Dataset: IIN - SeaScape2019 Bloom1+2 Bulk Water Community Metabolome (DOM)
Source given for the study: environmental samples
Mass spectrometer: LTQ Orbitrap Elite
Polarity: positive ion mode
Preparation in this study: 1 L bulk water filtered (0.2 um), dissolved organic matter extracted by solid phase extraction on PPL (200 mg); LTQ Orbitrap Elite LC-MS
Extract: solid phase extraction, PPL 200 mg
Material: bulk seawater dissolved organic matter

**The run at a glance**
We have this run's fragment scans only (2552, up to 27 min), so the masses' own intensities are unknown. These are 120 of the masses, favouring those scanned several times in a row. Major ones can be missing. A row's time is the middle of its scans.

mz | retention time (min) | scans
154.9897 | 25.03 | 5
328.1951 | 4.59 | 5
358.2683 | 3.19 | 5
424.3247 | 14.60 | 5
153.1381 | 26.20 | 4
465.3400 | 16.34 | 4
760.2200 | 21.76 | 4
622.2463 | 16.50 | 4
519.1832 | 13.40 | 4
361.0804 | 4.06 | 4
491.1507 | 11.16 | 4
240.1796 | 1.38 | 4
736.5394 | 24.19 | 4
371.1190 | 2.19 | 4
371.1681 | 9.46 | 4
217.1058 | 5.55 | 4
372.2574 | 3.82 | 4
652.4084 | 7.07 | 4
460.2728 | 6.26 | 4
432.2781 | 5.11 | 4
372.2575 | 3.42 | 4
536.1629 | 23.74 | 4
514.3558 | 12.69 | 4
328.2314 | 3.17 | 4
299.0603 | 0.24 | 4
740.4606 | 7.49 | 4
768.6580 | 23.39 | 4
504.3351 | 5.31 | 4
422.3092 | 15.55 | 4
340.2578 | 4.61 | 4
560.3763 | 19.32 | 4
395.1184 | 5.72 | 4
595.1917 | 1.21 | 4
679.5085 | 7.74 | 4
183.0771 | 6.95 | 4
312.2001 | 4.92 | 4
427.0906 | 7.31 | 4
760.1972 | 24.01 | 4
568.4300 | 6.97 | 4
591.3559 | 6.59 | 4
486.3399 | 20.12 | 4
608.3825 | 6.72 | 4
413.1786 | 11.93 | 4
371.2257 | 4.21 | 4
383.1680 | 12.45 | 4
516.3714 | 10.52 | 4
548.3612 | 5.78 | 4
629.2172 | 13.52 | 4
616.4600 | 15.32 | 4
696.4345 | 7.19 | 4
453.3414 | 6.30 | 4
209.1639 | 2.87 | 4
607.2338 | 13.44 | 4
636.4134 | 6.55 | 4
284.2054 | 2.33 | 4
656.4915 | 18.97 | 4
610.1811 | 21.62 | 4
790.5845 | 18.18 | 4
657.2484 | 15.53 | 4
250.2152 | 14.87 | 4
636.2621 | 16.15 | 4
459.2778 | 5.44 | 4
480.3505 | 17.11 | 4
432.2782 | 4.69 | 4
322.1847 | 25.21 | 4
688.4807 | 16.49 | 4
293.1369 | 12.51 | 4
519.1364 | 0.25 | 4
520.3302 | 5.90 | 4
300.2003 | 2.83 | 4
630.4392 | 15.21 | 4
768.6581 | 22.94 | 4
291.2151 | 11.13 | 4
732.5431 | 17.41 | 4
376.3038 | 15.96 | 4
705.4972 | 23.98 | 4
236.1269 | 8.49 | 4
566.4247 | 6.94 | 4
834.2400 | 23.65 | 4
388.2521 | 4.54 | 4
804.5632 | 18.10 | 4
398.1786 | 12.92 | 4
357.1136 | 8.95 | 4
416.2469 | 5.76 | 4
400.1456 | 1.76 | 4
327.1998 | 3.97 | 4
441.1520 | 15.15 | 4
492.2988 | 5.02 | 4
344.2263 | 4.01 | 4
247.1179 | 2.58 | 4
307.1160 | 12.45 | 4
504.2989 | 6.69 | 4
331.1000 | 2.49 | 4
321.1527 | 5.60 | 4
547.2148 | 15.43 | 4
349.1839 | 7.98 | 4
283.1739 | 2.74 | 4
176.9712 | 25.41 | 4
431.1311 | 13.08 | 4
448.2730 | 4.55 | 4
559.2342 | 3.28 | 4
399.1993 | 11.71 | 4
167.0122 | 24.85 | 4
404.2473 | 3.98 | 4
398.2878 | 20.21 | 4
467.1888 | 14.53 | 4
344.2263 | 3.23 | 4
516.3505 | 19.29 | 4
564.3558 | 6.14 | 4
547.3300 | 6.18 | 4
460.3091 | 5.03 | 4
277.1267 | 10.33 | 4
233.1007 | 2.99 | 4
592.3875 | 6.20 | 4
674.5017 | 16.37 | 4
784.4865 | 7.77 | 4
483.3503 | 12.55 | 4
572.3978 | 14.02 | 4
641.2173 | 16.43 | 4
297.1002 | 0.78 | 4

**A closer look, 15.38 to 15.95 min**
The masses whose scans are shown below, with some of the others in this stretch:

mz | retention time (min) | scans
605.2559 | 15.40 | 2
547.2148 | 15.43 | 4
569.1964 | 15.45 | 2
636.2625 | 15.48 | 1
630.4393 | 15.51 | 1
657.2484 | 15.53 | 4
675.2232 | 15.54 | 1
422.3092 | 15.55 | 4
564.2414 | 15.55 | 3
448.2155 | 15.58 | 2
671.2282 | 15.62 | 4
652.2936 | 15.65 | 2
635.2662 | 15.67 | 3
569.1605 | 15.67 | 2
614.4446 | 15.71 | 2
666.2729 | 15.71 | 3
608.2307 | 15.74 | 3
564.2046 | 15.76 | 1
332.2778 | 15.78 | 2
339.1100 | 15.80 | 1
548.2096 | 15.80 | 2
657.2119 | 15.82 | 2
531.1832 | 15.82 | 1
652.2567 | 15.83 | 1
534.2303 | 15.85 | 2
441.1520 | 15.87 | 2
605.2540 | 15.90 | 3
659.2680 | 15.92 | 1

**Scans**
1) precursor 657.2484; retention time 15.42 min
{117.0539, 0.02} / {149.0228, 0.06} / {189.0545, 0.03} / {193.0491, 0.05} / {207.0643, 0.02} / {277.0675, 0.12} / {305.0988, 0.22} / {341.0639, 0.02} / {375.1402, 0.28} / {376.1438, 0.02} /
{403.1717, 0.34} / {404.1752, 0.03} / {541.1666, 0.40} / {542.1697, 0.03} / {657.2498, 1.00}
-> Ion C32H42NaO13+, likely [M+Na]+ of C32H42O13; structure open. Estimated probability 0.94.
Fragment ions:
657.2498 precursor
541.1666 C26H30NaO11+ (loss of C6H12O2)
403.1717 C20H28NaO7+
375.1402 C18H24NaO7+
341.0639 C18H13O7+
305.0988 C14H18NaO6+
277.0675 C12H14NaO6+
207.0643 C11H11O4+
193.0491 C10H9O4+
189.0545 C11H9O3+
149.0228 C8H5O3+
117.0539 C5H9O3+

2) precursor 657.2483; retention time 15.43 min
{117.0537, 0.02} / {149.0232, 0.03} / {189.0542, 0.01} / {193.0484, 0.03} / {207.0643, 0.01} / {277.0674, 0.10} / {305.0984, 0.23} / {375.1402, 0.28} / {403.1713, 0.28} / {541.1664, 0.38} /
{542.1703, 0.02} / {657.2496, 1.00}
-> Ion C32H42NaO13+, likely [M+Na]+ of C32H42O13; structure open. Estimated probability 0.94.
Fragment ions:
657.2496 precursor
541.1664 C26H30NaO11+ (loss of C6H12O2)
403.1713 C20H28NaO7+
375.1402 C18H24NaO7+
305.0984 C14H18NaO6+
277.0674 C12H14NaO6+
193.0484 C10H9O4+
149.0232 C8H5O3+
117.0537 C5H9O3+

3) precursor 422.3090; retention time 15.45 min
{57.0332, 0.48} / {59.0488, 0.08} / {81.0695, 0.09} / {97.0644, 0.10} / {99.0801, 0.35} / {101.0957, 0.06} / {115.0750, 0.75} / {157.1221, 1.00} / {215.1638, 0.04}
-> Ion C21H44NO7+, likely [M+NH4]+ of C21H40O7; structure open. Estimated probability 0.92.
Fragment ions:
157.1221 C9H17O2+
115.0750 C6H11O2+
101.0957 C6H13O+
99.0801 C6H11O+
97.0644 C6H9O+
81.0695 C6H9+
59.0488 C3H7O+
57.0332 C3H5O+

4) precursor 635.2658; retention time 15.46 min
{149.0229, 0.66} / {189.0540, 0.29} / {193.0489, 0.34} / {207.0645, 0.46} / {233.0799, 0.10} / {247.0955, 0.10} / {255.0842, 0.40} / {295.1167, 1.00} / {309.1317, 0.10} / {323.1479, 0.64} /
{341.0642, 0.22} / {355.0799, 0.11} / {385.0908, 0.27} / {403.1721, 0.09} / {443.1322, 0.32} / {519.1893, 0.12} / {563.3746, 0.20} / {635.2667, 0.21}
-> Best ion formula, uncertain: C30H44NaO13+. Another ion of the same compound would help confirm this. Estimated probability 0.61.
Fragment ions:
635.2667 precursor
403.1721 C20H28NaO7+
341.0642 C18H13O7+
323.1479 C17H23O6+
309.1317 C16H21O6+
295.1167 C15H19O6+
247.0955 C14H15O4+
233.0799 C13H13O4+
207.0645 C11H11O4+
193.0489 C10H9O4+
189.0540 C11H9O3+
149.0229 C8H5O3+

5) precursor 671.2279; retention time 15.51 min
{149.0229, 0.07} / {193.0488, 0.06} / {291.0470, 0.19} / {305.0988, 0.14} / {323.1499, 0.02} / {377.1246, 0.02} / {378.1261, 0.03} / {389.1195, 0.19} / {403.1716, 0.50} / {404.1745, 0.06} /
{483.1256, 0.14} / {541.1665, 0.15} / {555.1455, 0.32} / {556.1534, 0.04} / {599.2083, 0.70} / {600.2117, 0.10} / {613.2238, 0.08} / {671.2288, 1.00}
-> Ion C32H40NaO14+, likely [M+Na]+ of C32H40O14; structure open. Estimated probability 0.82.
Fragment ions:
671.2288 precursor
555.1455 C26H28NaO12+ (loss of C6H12O2)
541.1665 C26H30NaO11+ (loss of C6H10O3)
403.1716 C20H28NaO7+
389.1195 C18H22NaO8+
305.0988 C14H18NaO6+
291.0470 C12H12NaO7+
193.0488 C10H9O4+
149.0229 C8H5O3+

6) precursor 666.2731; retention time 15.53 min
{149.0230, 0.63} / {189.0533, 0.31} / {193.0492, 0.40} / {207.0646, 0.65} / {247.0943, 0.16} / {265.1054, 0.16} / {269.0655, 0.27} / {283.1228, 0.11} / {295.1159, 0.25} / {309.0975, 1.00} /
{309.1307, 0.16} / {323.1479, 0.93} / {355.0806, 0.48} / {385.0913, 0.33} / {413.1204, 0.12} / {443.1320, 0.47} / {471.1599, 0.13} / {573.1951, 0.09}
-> Ion formula C32H44NO14+; adduct and structure open. Estimated probability 0.94.
Fragment ions:
573.1951 C29H33O12+
443.1320 C23H23O9+
413.1204 C22H21O8+
385.0913 C20H17O8+
355.0806 C19H15O7+
323.1479 C17H23O6+
309.0975 C18H15NO4+•
295.1159 C15H19O6+
269.0655 C12H13O7+
265.1054 C14H17O5+
207.0646 C11H11O4+
193.0492 C10H9O4+
189.0533 C11H9O3+
149.0230 C8H5O3+

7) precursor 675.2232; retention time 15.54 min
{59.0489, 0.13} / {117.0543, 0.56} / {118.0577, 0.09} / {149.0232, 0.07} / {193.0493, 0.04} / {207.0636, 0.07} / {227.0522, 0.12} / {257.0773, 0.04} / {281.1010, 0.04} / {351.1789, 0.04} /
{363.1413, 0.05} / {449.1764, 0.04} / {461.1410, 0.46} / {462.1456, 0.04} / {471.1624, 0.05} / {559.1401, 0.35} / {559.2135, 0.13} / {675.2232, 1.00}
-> Ion C31H40NaO15+, likely [M+Na]+ of C31H40O15; structure open. Estimated probability 0.79.
Fragment ions:
675.2232 precursor
559.1401 C25H28NaO13+ (loss of C6H12O2)
449.1764 C21H30NaO9+
351.1789 C19H27O6+
281.1010 C14H17O6+
257.0773 C13H14NaO4+
227.0522 C8H12NaO6+
207.0636 C11H11O4+
193.0493 C10H9O4+
149.0232 C8H5O3+
117.0543 C5H9O3+
59.0489 C3H7O+

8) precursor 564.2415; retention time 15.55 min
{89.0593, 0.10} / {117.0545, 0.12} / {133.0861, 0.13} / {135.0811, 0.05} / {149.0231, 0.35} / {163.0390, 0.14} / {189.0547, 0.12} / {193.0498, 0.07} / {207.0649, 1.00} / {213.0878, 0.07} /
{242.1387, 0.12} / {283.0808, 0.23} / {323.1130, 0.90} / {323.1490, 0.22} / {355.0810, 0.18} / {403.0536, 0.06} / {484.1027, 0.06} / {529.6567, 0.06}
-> Ion formula C28H38NO11+; adduct and structure open. Estimated probability 0.96.
Fragment ions:
323.1490 C17H23O6+
323.1130 C19H17NO4+•
283.0808 C13H15O7+
242.1387 C12H20NO4+
207.0649 C11H11O4+
193.0498 C10H9O4+
189.0547 C11H9O3+
163.0390 C9H7O3+
149.0231 C8H5O3+
133.0861 C6H13O3+
117.0545 C5H9O3+
89.0593 C4H9O2+

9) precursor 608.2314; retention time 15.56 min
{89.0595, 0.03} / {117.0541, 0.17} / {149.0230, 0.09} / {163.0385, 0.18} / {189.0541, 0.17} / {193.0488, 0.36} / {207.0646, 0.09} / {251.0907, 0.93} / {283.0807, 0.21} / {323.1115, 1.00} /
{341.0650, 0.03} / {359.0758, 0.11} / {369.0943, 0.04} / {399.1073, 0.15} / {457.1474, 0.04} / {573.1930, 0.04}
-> Ion C29H38NO13+, likely [M+NH4]+ of C29H34O13; structure open. Estimated probability 0.93.
Fragment ions:
399.1073 C21H19O8+
369.0943 C20H17O7+
359.0758 C18H15O8+
323.1115 C16H19O7+
283.0807 C13H15O7+
251.0907 C13H15O5+
207.0646 C11H11O4+
193.0488 C10H9O4+
189.0541 C11H9O3+
163.0385 C9H7O3+
149.0230 C8H5O3+
117.0541 C5H9O3+

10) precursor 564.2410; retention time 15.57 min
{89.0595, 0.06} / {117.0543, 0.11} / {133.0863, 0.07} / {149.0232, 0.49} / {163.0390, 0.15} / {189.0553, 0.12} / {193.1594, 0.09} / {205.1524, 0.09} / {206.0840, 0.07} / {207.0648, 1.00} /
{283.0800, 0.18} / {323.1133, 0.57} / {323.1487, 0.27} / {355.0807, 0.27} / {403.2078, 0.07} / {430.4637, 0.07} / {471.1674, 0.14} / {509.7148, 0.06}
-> Ion formula C28H38NO11+; adduct and structure open. Estimated probability 0.96.
Fragment ions:
323.1487 C17H23O6+
323.1133 C19H17NO4+•
283.0800 C13H15O7+
207.0648 C11H11O4+
163.0390 C9H7O3+
149.0232 C8H5O3+
133.0863 C6H13O3+
117.0543 C5H9O3+
89.0595 C4H9O2+

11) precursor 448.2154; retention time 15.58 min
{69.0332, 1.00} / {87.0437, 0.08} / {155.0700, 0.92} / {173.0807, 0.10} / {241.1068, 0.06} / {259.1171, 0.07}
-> [M+NH4]+ of C20H30O10; best candidate, uncertain: CC1CC(=O)OC(C)CC(=O)OC(C)CC(=O)OC(C)CC(=O)OC(C)CC(=O)O1. Estimated probability 0.51.
Possible structures for C20H30O10 [M+NH4]+ (probability):
CC1CC(=O)OC(C)CC(=O)OC(C)CC(=O)OC(C)CC(=O)OC(C)CC(=O)O1: 0.51
none of these: 0.49
Fragment ions:
259.1171 C12H19O6+ (loss of C8H15NO4)
241.1068 C12H17O5+
173.0807 C8H13O4+
155.0700 C8H11O3+
87.0437 C4H7O2+
69.0332 C4H5O+

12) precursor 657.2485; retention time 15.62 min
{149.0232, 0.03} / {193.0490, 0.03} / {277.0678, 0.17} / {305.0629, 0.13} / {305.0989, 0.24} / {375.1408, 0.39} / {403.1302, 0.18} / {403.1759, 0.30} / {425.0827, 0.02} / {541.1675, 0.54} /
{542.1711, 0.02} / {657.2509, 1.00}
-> Ion C32H42NaO13+, likely [M+Na]+ of C32H42O13; structure open. Estimated probability 0.93.
Fragment ions:
657.2509 precursor
541.1675 C26H30NaO11+ (loss of C6H12O2)
425.0827 C20H18NaO9+
375.1408 C18H24NaO7+
305.0989 C14H18NaO6+
305.0629 C13H14NaO7+
277.0678 C12H14NaO6+
193.0490 C10H9O4+
149.0232 C8H5O3+

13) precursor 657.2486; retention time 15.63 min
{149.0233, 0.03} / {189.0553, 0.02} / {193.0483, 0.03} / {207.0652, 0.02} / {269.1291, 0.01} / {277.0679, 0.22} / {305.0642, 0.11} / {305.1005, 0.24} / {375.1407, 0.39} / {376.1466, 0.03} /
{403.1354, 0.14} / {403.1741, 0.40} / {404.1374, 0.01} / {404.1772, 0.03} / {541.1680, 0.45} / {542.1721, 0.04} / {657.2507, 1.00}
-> Ion C32H42NaO13+, likely [M+Na]+ of C32H42O13; structure open. Estimated probability 0.93.
Fragment ions:
657.2507 precursor
541.1680 C26H30NaO11+ (loss of C6H12O2)
403.1741 C22H27O7+
403.1354 C19H24NaO8+
375.1407 C18H24NaO7+
305.1005 C16H17O6+
305.0642 C15H13O7+
277.0679 C12H14NaO6+
193.0483 C10H9O4+
149.0233 C8H5O3+

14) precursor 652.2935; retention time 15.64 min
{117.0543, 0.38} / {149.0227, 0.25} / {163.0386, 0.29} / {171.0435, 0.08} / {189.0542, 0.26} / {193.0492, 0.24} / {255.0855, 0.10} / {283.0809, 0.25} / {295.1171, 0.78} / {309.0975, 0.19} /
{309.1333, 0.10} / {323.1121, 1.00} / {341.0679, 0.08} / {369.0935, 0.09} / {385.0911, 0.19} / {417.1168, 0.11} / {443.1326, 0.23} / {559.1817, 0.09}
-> Ion C32H46NO13+, likely [M+NH4]+ of C32H42O13; structure open. Estimated probability 0.82.
Fragment ions:
417.1168 C21H21O9+
323.1121 C16H19O7+
309.1333 C16H21O6+
309.0975 C18H15NO4+•
295.1171 C15H19O6+
283.0809 C13H15O7+
255.0855 C12H15O6+
193.0492 C10H9O4+
189.0542 C11H9O3+
171.0435 C11H7O2+
163.0386 C9H7O3+
149.0227 C8H5O3+
117.0543 C5H9O3+

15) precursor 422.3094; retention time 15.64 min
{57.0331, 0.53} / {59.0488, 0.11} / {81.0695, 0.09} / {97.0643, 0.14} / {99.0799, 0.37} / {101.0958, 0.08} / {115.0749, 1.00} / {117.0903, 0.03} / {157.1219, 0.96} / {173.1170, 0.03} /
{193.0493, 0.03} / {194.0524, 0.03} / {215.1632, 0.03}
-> Ion C21H44NO7+, likely [M+NH4]+ of C21H40O7; structure open. Estimated probability 0.92.
Fragment ions:
157.1219 C9H17O2+
115.0749 C6H11O2+
101.0958 C6H13O+
99.0799 C6H11O+
97.0643 C6H9O+
81.0695 C6H9+
59.0488 C3H7O+
57.0331 C3H5O+

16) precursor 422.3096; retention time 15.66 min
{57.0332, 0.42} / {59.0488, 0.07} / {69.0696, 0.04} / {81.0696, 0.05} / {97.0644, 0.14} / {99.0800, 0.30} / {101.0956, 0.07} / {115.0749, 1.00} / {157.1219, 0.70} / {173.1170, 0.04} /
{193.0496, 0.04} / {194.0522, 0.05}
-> Ion C21H44NO7+, likely [M+NH4]+ of C21H40O7; structure open. Estimated probability 0.92.
Fragment ions:
173.1170 C9H17O3+
157.1219 C9H17O2+
115.0749 C6H11O2+
101.0956 C6H13O+
99.0800 C6H11O+
97.0644 C6H9O+
81.0696 C6H9+
59.0488 C3H7O+
57.0332 C3H5O+

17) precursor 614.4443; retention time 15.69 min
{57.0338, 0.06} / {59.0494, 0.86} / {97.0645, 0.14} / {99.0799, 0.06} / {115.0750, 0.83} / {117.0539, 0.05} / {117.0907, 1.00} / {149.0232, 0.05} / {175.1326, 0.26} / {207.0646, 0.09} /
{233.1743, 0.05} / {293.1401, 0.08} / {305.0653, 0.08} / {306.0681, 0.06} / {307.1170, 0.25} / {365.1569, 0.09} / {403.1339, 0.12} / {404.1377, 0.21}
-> Ion C30H64NO11+, likely [M+NH4]+ of C30H60O11; structure open. Estimated probability 0.88. Likely class: Organooxygen compounds.
Fragment ions:
233.1743 C12H25O4+
207.0646 C11H11O4+
175.1326 C9H19O3+
149.0232 C8H5O3+
117.0907 C6H13O2+
117.0539 C5H9O3+
115.0750 C6H11O2+
99.0799 C6H11O+
97.0645 C6H9O+
59.0494 C3H7O+
57.0338 C3H5O+

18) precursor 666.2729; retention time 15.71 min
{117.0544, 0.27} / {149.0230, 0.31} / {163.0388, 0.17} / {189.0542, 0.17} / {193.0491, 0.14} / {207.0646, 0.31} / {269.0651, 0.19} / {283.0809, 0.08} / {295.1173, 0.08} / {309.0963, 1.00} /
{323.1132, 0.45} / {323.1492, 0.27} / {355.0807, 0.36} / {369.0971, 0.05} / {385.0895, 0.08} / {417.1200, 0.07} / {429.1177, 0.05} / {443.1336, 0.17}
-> Ion formula C32H44NO14+; adduct and structure open. Estimated probability 0.94.
Fragment ions:
443.1336 C23H23O9+
429.1177 C22H21O9+
385.0895 C20H17O8+
369.0971 C20H17O7+
355.0807 C19H15O7+
323.1132 C19H17NO4+•
309.0963 C15H17O7+
295.1173 C15H19O6+
283.0809 C13H15O7+
269.0651 C12H13O7+
207.0646 C11H11O4+
193.0491 C10H9O4+
189.0542 C11H9O3+
163.0388 C9H7O3+
149.0230 C8H5O3+
117.0544 C5H9O3+

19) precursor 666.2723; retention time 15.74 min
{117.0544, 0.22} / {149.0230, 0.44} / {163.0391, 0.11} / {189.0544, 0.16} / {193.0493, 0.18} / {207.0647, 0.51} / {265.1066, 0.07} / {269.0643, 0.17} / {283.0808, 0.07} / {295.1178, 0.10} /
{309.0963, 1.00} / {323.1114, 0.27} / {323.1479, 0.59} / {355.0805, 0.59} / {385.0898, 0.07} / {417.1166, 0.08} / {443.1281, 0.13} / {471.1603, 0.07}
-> Ion C32H44NO14+, likely [M+NH4]+ of C32H40O14; structure open. Estimated probability 0.94.
Fragment ions:
417.1166 C21H21O9+
385.0898 C20H17O8+
355.0805 C19H15O7+
323.1479 C17H23O6+
323.1114 C16H19O7+
309.0963 C15H17O7+
295.1178 C15H19O6+
283.0808 C13H15O7+
269.0643 C12H13O7+
265.1066 C14H17O5+
207.0647 C11H11O4+
193.0493 C10H9O4+
189.0544 C11H9O3+
163.0391 C9H7O3+
149.0230 C8H5O3+
117.0544 C5H9O3+

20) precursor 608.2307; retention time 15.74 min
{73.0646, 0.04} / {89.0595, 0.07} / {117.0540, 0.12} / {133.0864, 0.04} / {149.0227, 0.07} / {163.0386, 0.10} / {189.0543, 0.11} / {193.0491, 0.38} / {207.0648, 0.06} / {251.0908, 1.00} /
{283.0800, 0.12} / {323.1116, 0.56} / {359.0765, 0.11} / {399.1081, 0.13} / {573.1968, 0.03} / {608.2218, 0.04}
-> Ion C29H38NO13+, likely [M+NH4]+ of C29H34O13; structure open. Estimated probability 0.93.
Fragment ions:
323.1116 C16H19O7+
283.0800 C13H15O7+
251.0908 C13H15O5+
207.0648 C11H11O4+
193.0491 C10H9O4+
189.0543 C11H9O3+
163.0386 C9H7O3+
149.0227 C8H5O3+
117.0540 C5H9O3+
89.0595 C4H9O2+

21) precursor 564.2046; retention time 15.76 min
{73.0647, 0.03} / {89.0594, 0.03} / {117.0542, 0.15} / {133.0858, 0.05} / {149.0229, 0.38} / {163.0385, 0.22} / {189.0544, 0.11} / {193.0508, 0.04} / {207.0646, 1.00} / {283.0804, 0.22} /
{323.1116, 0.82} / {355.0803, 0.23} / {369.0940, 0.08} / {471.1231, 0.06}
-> Ion C27H34NO12+, likely [M+NH4]+ of C27H30O12; structure open. Estimated probability 0.99.
Fragment ions:
355.0803 C19H15O7+
323.1116 C16H19O7+
283.0804 C13H15O7+
207.0646 C11H11O4+
189.0544 C11H9O3+
163.0385 C9H7O3+
149.0229 C8H5O3+
133.0858 C6H13O3+
117.0542 C5H9O3+

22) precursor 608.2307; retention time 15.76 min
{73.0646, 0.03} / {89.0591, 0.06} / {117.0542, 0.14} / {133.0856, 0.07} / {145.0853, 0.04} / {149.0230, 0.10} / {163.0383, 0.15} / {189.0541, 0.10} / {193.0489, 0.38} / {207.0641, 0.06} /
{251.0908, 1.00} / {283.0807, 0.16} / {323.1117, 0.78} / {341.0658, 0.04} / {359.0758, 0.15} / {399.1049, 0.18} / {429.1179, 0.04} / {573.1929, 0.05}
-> Ion C29H38NO13+, likely [M+NH4]+ of C29H34O13; structure open. Estimated probability 0.93.
Fragment ions:
573.1929 C29H33O12+ (loss of H2O + NH3)
429.1179 C22H21O9+ (loss of C7H17NO4)
399.1049 C21H19O8+
359.0758 C18H15O8+
323.1117 C16H19O7+
283.0807 C13H15O7+
251.0908 C13H15O5+
207.0641 C11H11O4+
193.0489 C10H9O4+
189.0541 C11H9O3+
163.0383 C9H7O3+
149.0230 C8H5O3+
133.0856 C6H13O3+
117.0542 C5H9O3+
89.0591 C4H9O2+

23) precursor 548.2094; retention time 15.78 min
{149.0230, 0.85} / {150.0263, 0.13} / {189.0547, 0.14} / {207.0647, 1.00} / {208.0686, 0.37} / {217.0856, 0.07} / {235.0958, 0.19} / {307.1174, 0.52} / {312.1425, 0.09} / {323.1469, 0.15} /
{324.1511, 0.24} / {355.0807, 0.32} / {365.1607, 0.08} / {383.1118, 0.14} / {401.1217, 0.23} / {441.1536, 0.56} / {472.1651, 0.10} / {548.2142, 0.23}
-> Ion C27H34NO11+, likely [M+NH4]+ of C27H30O11; structure open. Estimated probability 0.95.
Fragment ions:
548.2142 precursor
441.1536 C24H25O8+ (loss of C3H9NO3)
401.1217 C21H21O8+ (loss of C6H13NO3)
383.1118 C21H19O7+ (loss of C6H15NO4)
355.0807 C19H15O7+ (loss of C8H19NO4)
324.1511 C24H20O+•
323.1469 C17H23O6+
312.1425 C15H22NO6+
307.1174 C16H19O6+
235.0958 C13H15O4+
217.0856 C13H13O3+
207.0647 C11H11O4+
189.0547 C11H9O3+
149.0230 C8H5O3+

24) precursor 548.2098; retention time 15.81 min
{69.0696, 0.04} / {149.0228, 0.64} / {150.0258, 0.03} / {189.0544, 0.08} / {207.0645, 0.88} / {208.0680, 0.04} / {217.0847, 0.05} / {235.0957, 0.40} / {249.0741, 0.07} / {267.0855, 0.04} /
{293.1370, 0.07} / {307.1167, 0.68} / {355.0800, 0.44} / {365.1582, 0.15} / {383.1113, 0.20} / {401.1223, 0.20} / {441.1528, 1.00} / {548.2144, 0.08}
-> Ion C27H34NO11+, likely [M+NH4]+ of C27H30O11; structure open. Estimated probability 0.97.
Fragment ions:
548.2144 precursor
441.1528 C24H25O8+ (loss of C3H9NO3)
401.1223 C21H21O8+ (loss of C6H13NO3)
383.1113 C21H19O7+ (loss of C6H15NO4)
365.1582 C19H25O7+ (loss of C8H9NO4)
355.0800 C19H15O7+ (loss of C8H19NO4)
307.1167 C16H19O6+
293.1370 C16H21O5+
249.0741 C13H13O5+
235.0957 C13H15O4+
217.0847 C13H13O3+
207.0645 C11H11O4+
189.0544 C11H9O3+
149.0228 C8H5O3+

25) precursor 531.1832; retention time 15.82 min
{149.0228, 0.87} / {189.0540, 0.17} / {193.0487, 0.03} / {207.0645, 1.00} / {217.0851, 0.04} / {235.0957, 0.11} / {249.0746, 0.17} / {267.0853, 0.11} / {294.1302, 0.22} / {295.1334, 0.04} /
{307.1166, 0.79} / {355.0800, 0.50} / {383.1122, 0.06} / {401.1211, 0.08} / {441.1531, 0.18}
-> Comes out with scan 23, and together they fit one molecule, C27H30O11, as [M+NH4]+ there and [M+H]+ here. So this ion is probably C27H31O11+.
Fragment ions:
441.1531 C24H25O8+ (loss of C3H6O3)
401.1211 C21H21O8+ (loss of C6H10O3)
383.1122 C21H19O7+ (loss of C6H12O4)
355.0800 C19H15O7+ (loss of C8H16O4)
307.1166 C16H19O6+
267.0853 C13H15O6+
249.0746 C13H13O5+
235.0957 C13H15O4+
207.0645 C11H11O4+
189.0540 C11H9O3+
149.0228 C8H5O3+

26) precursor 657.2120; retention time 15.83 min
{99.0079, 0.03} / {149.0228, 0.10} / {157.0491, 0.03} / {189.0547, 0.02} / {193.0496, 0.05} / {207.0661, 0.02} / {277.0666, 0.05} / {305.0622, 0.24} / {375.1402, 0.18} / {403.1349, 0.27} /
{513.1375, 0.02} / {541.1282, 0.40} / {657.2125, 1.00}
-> Ion C31H38NaO14+, likely [M+Na]+ of C31H38O14; structure open. Estimated probability 0.80.
Fragment ions:
657.2125 precursor
541.1282 C25H26NaO12+ (loss of C6H12O2)
513.1375 C26H25O11+
403.1349 C19H24NaO8+
375.1402 C18H24NaO7+
305.0622 C13H14NaO7+
277.0666 C12H14NaO6+
193.0496 C10H9O4+
189.0547 C11H9O3+
157.0491 C7H9O4+
149.0228 C8H5O3+
99.0079 C4H3O3+

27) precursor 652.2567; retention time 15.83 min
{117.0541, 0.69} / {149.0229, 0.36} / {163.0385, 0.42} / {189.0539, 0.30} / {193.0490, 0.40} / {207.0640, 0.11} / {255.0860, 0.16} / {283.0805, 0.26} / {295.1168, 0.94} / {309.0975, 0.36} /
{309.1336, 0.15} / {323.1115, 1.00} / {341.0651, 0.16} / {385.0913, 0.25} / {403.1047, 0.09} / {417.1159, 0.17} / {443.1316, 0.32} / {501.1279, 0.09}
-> Appears at about the same time as scan 26, and the two masses fit one molecule, C31H38O14, as [M+Na]+ there and [M+NH4]+ here. So this ion is probably C31H42NO14+.
Fragment ions:
443.1316 C23H23O9+
417.1159 C21H21O9+
385.0913 C20H17O8+
341.0651 C18H13O7+
323.1115 C16H19O7+
309.0975 C18H15NO4+•
295.1168 C15H19O6+
283.0805 C13H15O7+
255.0860 C12H15O6+
207.0640 C11H11O4+
193.0490 C10H9O4+
189.0539 C11H9O3+
163.0385 C9H7O3+
149.0229 C8H5O3+
117.0541 C5H9O3+

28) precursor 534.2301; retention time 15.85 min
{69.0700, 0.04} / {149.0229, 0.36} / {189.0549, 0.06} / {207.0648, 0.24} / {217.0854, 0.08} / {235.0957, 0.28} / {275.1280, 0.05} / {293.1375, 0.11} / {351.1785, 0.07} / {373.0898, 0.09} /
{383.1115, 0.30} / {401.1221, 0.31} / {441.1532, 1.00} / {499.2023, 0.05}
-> Ion C27H36NO10+, likely [M+NH4]+ of C27H32O10; structure open. Estimated probability 0.99.
Fragment ions:
441.1532 C24H25O8+
401.1221 C21H21O8+ (loss of C6H15NO2)
373.0898 C19H17O8+ (loss of C8H19NO2)
351.1785 C19H27O6+ (loss of C8H9NO4)
293.1375 C16H21O5+
235.0957 C13H15O4+
217.0854 C13H13O3+
207.0648 C11H11O4+
189.0549 C11H9O3+
149.0229 C8H5O3+

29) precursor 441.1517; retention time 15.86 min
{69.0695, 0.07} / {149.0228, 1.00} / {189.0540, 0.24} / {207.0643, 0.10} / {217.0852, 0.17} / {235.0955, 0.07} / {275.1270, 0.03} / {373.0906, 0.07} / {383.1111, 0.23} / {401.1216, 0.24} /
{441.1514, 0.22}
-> Ion formula C24H25O8+; adduct and structure open. Estimated probability 0.94.
Fragment ions:
441.1514 precursor
401.1216 C21H21O8+ (loss of C3H4)
383.1111 C21H19O7+ (loss of C3H6O)
373.0906 C19H17O8+ (loss of C5H8)
235.0955 C13H15O4+
217.0852 C13H13O3+
207.0643 C11H11O4+
189.0540 C11H9O3+
149.0228 C8H5O3+
69.0695 C5H9+

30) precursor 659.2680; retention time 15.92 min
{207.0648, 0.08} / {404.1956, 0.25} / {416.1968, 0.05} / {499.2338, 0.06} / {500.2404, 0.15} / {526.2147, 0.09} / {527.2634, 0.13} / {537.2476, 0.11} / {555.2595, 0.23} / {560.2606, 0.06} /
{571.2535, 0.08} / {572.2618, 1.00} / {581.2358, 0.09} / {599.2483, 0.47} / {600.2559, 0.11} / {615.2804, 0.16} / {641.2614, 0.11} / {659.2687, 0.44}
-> Best ion formula, uncertain: C35H39N4O9+. Estimated probability 0.82.
Fragment ions:
659.2687 precursor
615.2804 C34H39N4O7+ (loss of CO2)
599.2483 C33H35N4O7+ (loss of C2H4O2)
581.2358 C33H33N4O6+ (loss of C2H6O3)
572.2618 C34H38NO7+ (loss of CHN3O2)
571.2535 C32H35N4O6+ (loss of C3H4O3)
555.2595 C32H35N4O5+ (loss of C3H4O4)
526.2147 C27H32N3O8+ (loss of C8H7NO)
404.1956 C24H26N3O3+
207.0648 C11H11O4+

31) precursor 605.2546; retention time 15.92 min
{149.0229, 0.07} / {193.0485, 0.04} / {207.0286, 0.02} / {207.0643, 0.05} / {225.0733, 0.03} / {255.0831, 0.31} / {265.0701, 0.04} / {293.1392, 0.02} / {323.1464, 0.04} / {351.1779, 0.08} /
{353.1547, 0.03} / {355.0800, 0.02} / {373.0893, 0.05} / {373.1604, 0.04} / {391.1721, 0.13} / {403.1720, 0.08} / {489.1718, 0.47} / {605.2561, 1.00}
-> Ion C29H42NaO12+, likely [M+Na]+ of C29H42O12; structure open. Estimated probability 0.92.
Fragment ions:
605.2561 precursor
489.1718 C23H30NaO10+ (loss of C6H12O2)
403.1720 C20H28NaO7+
391.1721 C19H28NaO7+
373.1604 C19H26NaO6+
373.0893 C17H18NaO8+
353.1547 C16H26NaO7+
323.1464 C15H24NaO6+
265.0701 C13H13O6+
255.0831 C10H16NaO6+
225.0733 C9H14NaO5+
207.0643 C11H11O4+
207.0286 C10H7O5+
193.0485 C10H9O4+
149.0229 C8H5O3+

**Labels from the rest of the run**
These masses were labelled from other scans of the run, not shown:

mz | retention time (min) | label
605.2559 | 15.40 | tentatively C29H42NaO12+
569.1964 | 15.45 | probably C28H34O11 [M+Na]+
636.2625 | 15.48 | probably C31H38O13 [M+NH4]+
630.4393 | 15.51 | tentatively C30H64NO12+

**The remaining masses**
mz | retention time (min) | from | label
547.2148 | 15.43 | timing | probably [M+H]+ of the molecule that gives 569.1964 (C28H34O11)
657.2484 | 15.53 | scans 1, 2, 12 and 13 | probably C32H42O13 [M+Na]+
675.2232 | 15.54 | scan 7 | probably C31H40O15 [M+Na]+
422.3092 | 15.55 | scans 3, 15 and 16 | probably C21H40O7 [M+NH4]+
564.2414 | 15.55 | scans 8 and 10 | C28H38NO11+
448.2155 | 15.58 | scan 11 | tentatively CC1CC(=O)OC(C)CC(=O)OC(C)CC(=O)OC(C)CC(=O)OC(C)CC(=O)O1, C20H30O10 [M+NH4]+, usually a lab contaminant
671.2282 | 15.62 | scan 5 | probably C32H40O14 [M+Na]+
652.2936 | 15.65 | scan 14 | probably C32H42O13 [M+NH4]+
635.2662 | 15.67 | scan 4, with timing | tentatively C30H44NaO13+, though it may just be [M+H]+ of the molecule that gives 652.2936 (C32H42O13)
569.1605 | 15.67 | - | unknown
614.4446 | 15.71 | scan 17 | probably C30H60O11 [M+NH4]+
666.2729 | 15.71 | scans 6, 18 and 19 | probably C32H40O14 [M+NH4]+, in a PEG-type series, so probably a contaminant
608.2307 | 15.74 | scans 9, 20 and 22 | probably C29H34O13 [M+NH4]+, in a PEG-type series, so probably a contaminant
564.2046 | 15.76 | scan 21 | probably C27H30O12 [M+NH4]+, in a PEG-type series, so probably a contaminant
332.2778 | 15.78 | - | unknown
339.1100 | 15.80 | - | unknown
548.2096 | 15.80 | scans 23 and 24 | probably C27H30O11 [M+NH4]+
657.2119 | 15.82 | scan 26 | probably C31H38O14 [M+Na]+
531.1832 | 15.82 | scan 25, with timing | probably [M+H]+ of the molecule that gives 548.2096 (C27H30O11)
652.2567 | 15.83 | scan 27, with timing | probably [M+NH4]+ of the molecule that gives 657.2119 (C31H38O14)
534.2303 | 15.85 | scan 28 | probably C27H32O10 [M+NH4]+
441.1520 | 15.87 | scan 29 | C24H25O8+
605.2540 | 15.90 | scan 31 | probably C29H42O12 [M+Na]+
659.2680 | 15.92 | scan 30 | tentatively C35H39N4O9+

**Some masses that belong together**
- At 15.45 min, 2 masses probably come from one molecule, C28H34O11: 569.1964 [M+Na]+ and 547.2148 [M+H]+.
- At 15.80 min, 2 masses probably come from one molecule, C27H30O11: 548.2096 [M+NH4]+ and 531.1832 [M+H]+.
- At 15.82 min, 2 masses probably come from one molecule, C31H38O14: 657.2119 [M+Na]+ and 652.2567 [M+NH4]+.